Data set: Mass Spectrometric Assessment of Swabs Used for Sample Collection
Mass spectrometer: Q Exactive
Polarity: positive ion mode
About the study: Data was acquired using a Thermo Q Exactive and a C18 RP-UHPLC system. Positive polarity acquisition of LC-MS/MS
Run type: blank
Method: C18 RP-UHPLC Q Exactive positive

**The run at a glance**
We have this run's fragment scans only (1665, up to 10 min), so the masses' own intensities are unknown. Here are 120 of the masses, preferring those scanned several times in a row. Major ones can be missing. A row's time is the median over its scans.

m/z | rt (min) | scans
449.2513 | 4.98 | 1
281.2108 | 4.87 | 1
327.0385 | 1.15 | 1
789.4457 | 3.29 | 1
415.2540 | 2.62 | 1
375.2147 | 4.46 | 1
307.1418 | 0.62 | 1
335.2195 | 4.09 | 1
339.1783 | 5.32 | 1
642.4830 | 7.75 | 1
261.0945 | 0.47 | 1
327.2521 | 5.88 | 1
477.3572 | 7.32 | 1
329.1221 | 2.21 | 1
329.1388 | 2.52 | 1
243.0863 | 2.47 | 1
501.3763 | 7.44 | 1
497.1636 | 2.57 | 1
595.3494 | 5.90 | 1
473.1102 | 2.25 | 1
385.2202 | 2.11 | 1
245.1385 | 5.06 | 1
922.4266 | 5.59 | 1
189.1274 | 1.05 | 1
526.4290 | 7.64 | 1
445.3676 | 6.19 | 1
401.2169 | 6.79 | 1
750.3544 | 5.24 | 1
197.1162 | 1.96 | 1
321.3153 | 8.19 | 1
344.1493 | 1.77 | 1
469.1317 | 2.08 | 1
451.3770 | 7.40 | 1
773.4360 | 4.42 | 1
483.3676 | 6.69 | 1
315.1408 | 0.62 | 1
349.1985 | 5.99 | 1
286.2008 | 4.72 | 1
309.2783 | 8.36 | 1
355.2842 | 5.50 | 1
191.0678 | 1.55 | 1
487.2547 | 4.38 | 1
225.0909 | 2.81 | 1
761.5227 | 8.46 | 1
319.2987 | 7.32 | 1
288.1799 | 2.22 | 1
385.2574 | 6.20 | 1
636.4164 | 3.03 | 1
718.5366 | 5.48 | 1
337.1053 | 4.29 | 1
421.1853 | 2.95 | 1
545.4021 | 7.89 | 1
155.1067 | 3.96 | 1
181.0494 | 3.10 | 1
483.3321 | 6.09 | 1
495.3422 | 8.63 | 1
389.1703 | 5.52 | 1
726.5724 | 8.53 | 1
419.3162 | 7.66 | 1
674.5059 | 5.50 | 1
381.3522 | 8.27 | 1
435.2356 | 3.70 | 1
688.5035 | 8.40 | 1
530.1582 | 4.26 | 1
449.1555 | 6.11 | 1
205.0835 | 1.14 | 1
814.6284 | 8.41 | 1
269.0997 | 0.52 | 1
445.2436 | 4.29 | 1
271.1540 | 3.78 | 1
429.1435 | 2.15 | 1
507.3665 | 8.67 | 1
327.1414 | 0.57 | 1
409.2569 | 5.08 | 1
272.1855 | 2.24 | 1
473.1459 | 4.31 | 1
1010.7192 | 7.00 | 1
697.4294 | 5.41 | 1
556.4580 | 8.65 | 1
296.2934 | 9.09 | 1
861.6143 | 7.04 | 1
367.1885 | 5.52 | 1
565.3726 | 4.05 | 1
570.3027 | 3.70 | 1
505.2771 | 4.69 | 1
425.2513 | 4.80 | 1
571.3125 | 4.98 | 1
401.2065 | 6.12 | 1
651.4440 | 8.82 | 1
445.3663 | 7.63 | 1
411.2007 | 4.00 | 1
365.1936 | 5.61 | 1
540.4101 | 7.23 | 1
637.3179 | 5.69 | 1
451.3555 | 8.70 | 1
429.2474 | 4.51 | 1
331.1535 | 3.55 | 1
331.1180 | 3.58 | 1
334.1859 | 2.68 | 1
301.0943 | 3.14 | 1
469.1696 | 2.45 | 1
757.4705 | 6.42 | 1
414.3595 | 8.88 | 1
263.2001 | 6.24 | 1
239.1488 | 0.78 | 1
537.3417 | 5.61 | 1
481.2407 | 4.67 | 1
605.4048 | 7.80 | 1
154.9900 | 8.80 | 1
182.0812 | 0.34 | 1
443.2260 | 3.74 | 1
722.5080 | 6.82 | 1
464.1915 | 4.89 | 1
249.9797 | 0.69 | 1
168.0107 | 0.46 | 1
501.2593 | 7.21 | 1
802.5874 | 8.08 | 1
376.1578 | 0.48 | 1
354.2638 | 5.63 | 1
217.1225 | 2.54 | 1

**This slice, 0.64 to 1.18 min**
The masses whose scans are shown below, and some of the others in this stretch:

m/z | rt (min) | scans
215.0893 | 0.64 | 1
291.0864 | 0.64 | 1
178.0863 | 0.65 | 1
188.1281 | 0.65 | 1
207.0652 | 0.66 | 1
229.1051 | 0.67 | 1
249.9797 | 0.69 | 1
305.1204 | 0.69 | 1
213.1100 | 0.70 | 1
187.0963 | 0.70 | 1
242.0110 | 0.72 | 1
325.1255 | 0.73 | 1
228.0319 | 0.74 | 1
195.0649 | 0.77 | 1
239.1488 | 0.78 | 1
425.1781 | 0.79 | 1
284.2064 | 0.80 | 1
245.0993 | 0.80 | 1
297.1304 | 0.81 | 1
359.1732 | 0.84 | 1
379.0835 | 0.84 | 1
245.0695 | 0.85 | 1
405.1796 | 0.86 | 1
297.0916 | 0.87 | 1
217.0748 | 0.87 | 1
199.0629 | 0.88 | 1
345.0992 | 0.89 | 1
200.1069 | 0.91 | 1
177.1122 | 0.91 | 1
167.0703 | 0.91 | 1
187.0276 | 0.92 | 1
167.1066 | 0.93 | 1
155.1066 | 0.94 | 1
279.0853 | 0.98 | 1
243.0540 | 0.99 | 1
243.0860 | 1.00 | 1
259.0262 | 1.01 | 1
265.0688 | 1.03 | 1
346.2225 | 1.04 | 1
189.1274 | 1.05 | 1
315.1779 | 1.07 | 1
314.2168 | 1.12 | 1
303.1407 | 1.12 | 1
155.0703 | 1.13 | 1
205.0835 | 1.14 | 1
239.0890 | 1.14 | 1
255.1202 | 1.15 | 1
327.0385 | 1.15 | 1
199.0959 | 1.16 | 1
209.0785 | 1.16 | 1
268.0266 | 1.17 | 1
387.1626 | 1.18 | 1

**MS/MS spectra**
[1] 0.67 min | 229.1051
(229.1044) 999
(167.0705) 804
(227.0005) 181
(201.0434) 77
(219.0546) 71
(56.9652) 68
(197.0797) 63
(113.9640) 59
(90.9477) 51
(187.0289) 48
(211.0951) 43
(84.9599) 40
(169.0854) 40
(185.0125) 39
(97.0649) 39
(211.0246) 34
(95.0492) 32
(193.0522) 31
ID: Composition C9H18NaO5+; not identified further. This ion alone may not settle the call.

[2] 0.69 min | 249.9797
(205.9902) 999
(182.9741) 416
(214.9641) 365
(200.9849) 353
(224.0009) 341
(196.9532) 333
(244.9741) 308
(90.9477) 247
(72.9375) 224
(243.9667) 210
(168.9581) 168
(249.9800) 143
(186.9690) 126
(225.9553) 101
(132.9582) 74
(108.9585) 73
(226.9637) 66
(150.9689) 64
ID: Likely inorganic or metal-containing ion. Confidence 0.80.

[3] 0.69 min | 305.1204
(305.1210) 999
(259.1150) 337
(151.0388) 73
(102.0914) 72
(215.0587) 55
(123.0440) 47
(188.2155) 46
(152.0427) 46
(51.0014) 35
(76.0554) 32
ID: Precursor loses CH2O2 to 259.1150. By mass alone: 123.0440 C7H7O2+, 102.0914 C5H12NO+. No confident formula. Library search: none.

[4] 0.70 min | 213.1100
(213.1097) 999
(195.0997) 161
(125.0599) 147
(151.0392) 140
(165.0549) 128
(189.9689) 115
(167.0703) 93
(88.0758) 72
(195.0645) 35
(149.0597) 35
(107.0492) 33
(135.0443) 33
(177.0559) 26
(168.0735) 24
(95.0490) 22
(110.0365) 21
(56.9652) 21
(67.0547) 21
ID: Ion formula probably C9H18NaO4+. This spectrum alone may not be enough to confirm it.

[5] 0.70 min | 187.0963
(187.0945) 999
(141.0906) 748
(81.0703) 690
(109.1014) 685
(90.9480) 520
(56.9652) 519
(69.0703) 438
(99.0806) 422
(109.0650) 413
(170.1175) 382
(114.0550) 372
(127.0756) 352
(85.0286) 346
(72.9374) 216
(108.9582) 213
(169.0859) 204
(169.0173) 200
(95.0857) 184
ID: Ion C9H15O4+, likely [M+H]+ of C9H14O4; structure open. Confidence 0.93.
Peak assignments:
187.0945 C9H15O4+ (precursor)
169.0859 C9H13O3+ (H2O lost)
141.0906 C8H13O2+ (CH2O2 lost)
127.0756 C7H11O2+ (C2H4O2 lost)
109.1014 C8H13+ (CH2O4 lost)
109.0650 C7H9O+ (C2H6O3 lost)
99.0806 C6H11O+ (C3H4O3 lost)
95.0857 C7H11+ (C2H4O4 lost)
85.0286 C4H5O2+ (C5H10O2 lost)
81.0703 C6H9+ (C3H6O4 lost)
69.0703 C5H9+ (C4H6O4 lost)

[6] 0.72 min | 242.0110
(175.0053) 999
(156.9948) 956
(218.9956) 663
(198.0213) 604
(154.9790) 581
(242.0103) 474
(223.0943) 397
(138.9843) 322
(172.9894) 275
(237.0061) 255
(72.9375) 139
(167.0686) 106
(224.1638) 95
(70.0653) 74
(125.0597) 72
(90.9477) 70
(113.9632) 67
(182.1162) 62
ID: Reads as iron adduct ion (FeC8H12NO4+). Confidence 0.91.

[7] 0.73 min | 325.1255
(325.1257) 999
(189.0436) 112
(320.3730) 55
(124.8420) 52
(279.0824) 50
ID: Ion formula probably C14H22NaO7+. This scan alone may not settle the call.

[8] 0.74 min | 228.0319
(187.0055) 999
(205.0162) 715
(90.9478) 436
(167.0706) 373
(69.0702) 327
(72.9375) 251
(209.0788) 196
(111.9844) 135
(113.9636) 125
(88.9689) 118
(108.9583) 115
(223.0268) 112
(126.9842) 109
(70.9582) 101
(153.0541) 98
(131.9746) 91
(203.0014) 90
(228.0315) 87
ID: Reads as iron adduct ion (FeC8H14NO3+). Confidence 0.83.

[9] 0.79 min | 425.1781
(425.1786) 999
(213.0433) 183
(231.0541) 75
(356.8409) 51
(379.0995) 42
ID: Composition C19H30NaO9+; not identified further. This ion alone may not settle the call.

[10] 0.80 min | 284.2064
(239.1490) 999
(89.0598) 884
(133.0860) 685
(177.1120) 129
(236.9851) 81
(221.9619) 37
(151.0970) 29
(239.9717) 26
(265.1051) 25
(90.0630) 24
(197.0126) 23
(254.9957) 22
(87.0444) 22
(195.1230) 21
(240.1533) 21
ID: [M+NH4]+ of C12H26O6; best candidate, uncertain: 3,6,9,12,15-Pentaoxaheptadecan-1-ol, CCOCCOCCOCCOCCOCCO. Confidence 0.54. Class: Organooxygen compounds.
Peak assignments:
239.1490 C10H23O6+ (C2H7N lost)
133.0860 C6H13O3+
89.0598 C4H9O2+
Ranked candidates for C12H26O6 [M+NH4]+:
3,6,9,12,15-Pentaoxaheptadecan-1-ol, CCOCCOCCOCCOCCOCCO (54%)
none of these (46%)

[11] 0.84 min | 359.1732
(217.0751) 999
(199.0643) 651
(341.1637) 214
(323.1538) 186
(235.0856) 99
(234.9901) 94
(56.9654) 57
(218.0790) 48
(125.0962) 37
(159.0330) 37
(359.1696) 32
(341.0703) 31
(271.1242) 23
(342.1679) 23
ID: Precursor loses H2O to 341.1637. Tentative formulas, best first: C14H33O6P2+ 0.26. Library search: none.

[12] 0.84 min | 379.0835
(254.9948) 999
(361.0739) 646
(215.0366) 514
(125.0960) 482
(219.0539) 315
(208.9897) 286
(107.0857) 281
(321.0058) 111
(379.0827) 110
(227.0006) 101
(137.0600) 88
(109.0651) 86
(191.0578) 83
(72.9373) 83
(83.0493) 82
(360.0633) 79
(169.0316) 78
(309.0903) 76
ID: Precursor loses H2O to 361.0739. By mass alone: 125.0960 C8H13O+, 109.0651 C7H9O+, 107.0857 C8H11+, 83.0493 C5H7O+. No confident formula. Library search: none.

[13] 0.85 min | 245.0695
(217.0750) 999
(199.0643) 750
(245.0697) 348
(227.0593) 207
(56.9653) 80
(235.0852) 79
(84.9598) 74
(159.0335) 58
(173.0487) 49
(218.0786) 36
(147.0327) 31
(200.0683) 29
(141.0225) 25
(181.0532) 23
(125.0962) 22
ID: Likely metal adduct ion. Confidence 0.85.

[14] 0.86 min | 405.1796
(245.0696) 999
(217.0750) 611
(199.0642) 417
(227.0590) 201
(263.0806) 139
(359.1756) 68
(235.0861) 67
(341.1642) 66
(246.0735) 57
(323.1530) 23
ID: Tentative formulas, best first: C16H29N4O6S+ 0.21. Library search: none.

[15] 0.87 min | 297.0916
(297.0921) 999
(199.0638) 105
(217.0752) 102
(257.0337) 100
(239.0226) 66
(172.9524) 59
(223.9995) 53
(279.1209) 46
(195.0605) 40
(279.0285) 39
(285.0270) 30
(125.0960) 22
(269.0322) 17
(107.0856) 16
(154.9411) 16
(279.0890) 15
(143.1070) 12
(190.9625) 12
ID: By mass alone: 143.1070 C8H15O2+, 125.0960 C8H13O+, 107.0856 C8H11+. No confident formula. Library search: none.

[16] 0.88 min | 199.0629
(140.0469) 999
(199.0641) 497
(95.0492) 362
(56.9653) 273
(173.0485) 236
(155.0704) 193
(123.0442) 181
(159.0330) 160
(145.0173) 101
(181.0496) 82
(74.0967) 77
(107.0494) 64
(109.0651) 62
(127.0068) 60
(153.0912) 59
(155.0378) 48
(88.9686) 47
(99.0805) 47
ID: By mass alone: 109.0651 C7H9O+, 107.0494 C7H7O+, 95.0492 C6H7O+. No confident formula. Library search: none.

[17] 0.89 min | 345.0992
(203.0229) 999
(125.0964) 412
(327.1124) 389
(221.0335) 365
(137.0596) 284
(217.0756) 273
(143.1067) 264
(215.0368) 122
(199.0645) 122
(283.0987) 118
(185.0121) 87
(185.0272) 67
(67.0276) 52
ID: By mass alone: 143.1067 C8H15O2+, 125.0964 C8H13O+. No confident formula. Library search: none.

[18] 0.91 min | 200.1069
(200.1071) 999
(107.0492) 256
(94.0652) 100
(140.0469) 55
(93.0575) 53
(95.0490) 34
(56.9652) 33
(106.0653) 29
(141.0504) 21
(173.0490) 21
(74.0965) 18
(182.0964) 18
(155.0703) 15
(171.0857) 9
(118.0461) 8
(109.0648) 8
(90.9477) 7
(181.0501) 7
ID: Ion C13H14NO+, likely [M+H]+ of C13H13NO; structure open. Confidence 0.99.
Peak assignments:
200.1071 C13H14NO+ (precursor)
182.0964 C13H12N+ (H2O lost)
107.0492 C7H7O+ (C6H7N lost)
106.0653 C7H8N+ (C6H6O lost)
95.0490 C6H7O+ (C7H7N lost)
94.0652 C6H8N+ (C7H6O lost)
93.0575 C6H7N+•

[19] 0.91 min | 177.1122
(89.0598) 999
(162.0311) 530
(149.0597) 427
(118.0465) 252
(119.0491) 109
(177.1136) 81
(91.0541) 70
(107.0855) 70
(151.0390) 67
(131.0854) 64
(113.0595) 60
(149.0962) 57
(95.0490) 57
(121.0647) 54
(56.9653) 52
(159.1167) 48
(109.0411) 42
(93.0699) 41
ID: Composition C8H17O4+; not identified further.

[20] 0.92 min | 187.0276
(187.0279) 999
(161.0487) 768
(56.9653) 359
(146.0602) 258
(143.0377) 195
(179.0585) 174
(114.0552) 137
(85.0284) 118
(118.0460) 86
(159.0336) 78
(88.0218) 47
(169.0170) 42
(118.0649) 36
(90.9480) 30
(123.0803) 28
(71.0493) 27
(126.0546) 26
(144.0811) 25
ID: Reads as calcium adduct ion (CaC7H10NONa+). Confidence 0.55.

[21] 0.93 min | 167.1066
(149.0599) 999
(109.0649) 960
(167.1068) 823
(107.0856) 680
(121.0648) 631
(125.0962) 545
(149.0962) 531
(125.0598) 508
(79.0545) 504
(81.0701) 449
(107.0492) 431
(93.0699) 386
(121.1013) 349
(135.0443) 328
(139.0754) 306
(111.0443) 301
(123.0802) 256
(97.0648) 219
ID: Ion C10H15O2+, likely [M+H]+ of C10H14O2; structure open. Confidence 0.83.
Peak assignments:
167.1068 C10H15O2+ (precursor)
149.0962 C10H13O+ (H2O lost)
139.0754 C8H11O2+ (C2H4 lost)
125.0962 C8H13O+ (C2H2O lost)
125.0598 C7H9O2+ (C3H6 lost)
123.0802 C8H11O+ (C2H4O lost)
121.0648 C8H9O+ (C2H6O lost)
111.0443 C6H7O2+ (C4H8 lost)
109.0649 C7H9O+ (C3H6O lost)
107.0856 C8H11+ (C2H4O2 lost)
107.0492 C7H7O+ (C3H8O lost)
97.0648 C6H9O+ (C4H6O lost)
93.0699 C7H9+ (C3H6O2 lost)
81.0701 C6H9+ (C4H6O2 lost)
79.0545 C6H7+ (C4H8O2 lost)

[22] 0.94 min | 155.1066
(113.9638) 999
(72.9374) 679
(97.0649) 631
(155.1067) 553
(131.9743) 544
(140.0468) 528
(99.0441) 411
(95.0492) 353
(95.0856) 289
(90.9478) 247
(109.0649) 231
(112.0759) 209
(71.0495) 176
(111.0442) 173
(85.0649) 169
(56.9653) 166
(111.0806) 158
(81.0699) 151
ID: Ion C9H15O2+, likely [M+H]+ of C9H14O2; structure open.

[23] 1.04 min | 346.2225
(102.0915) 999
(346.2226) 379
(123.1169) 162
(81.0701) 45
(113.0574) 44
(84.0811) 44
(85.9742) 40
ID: Ion C17H32NO6+, likely [M+H]+ of C17H31NO6; structure open. Confidence 0.98.
Peak assignments:
346.2226 C17H32NO6+ (precursor)
123.1169 C9H15+
102.0915 C5H12NO+
84.0811 C5H10N+
81.0701 C6H9+
Ranked candidates for C17H31NO6 [M+H]+:
CC1(C)CC(OC(=O)CCC(=O)OCCO)CC(C)(C)N1CCO (in silico) (16%)
CC1(C)CC(OCCOC(=O)CCC(=O)O)CC(C)(C)N1CCO (in silico) (5%)
none of these (79%)

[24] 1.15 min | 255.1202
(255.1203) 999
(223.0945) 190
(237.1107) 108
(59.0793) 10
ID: Composition C11H20NaO5+; not identified further. Confidence 0.94.
Peak assignments:
255.1203 C11H20NaO5+ (precursor)
237.1107 C11H18NaO4+ (H2O lost)
223.0945 C10H16NaO4+ (CH4O lost)

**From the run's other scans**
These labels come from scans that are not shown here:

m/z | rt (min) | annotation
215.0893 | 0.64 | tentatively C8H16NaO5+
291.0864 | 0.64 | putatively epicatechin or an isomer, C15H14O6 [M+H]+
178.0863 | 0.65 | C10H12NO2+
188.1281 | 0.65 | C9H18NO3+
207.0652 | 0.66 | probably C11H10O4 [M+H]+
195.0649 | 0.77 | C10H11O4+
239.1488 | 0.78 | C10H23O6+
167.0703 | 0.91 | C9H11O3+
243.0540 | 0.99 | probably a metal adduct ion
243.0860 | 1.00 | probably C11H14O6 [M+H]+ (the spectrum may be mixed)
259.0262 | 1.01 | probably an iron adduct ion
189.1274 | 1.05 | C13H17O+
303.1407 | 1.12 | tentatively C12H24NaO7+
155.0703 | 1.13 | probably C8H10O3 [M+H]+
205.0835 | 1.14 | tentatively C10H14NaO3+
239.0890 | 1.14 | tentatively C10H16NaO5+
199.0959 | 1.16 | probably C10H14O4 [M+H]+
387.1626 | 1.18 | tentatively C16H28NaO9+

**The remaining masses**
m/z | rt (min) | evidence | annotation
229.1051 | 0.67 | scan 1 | probably C9H18NaO5+
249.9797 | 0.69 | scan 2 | probably an inorganic or metal-containing ion
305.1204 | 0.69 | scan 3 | unknown
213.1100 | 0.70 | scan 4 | tentatively C9H18NaO4+
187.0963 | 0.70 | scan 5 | probably C9H14O4 [M+H]+
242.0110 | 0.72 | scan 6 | probably an iron adduct ion
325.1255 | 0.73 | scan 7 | tentatively C14H22NaO7+
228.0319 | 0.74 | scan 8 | probably an iron adduct ion
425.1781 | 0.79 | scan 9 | probably C19H30NaO9+
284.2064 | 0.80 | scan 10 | tentatively 3,6,9,12,15-Pentaoxaheptadecan-1-ol, C12H26O6 [M+NH4]+, usually a lab contaminant
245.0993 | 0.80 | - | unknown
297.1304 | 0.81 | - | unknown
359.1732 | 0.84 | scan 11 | unknown
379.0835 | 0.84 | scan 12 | unknown
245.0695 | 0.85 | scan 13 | probably a metal adduct ion
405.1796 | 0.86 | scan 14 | unknown
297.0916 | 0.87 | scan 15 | unknown
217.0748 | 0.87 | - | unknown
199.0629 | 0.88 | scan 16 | unknown
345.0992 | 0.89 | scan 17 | unknown
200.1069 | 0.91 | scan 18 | probably C13H13NO [M+H]+
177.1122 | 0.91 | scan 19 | probably C8H17O4+
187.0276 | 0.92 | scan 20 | probably a calcium adduct ion
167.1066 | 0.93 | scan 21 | probably C10H14O2 [M+H]+
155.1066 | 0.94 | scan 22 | probably C9H14O2 [M+H]+
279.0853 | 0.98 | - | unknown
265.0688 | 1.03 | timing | probably [M+Na]+ of the molecule that gives 243.0860 (C11H14O6)
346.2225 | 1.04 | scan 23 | probably C17H31NO6 [M+H]+
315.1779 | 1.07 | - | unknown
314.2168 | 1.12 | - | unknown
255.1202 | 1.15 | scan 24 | C11H20NaO5+
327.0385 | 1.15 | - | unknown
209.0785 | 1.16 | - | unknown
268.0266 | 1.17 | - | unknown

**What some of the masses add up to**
- At 1.00 min, 2 masses probably come from one molecule, C11H14O6: 243.0860 [M+H]+ and 265.0688 [M+Na]+.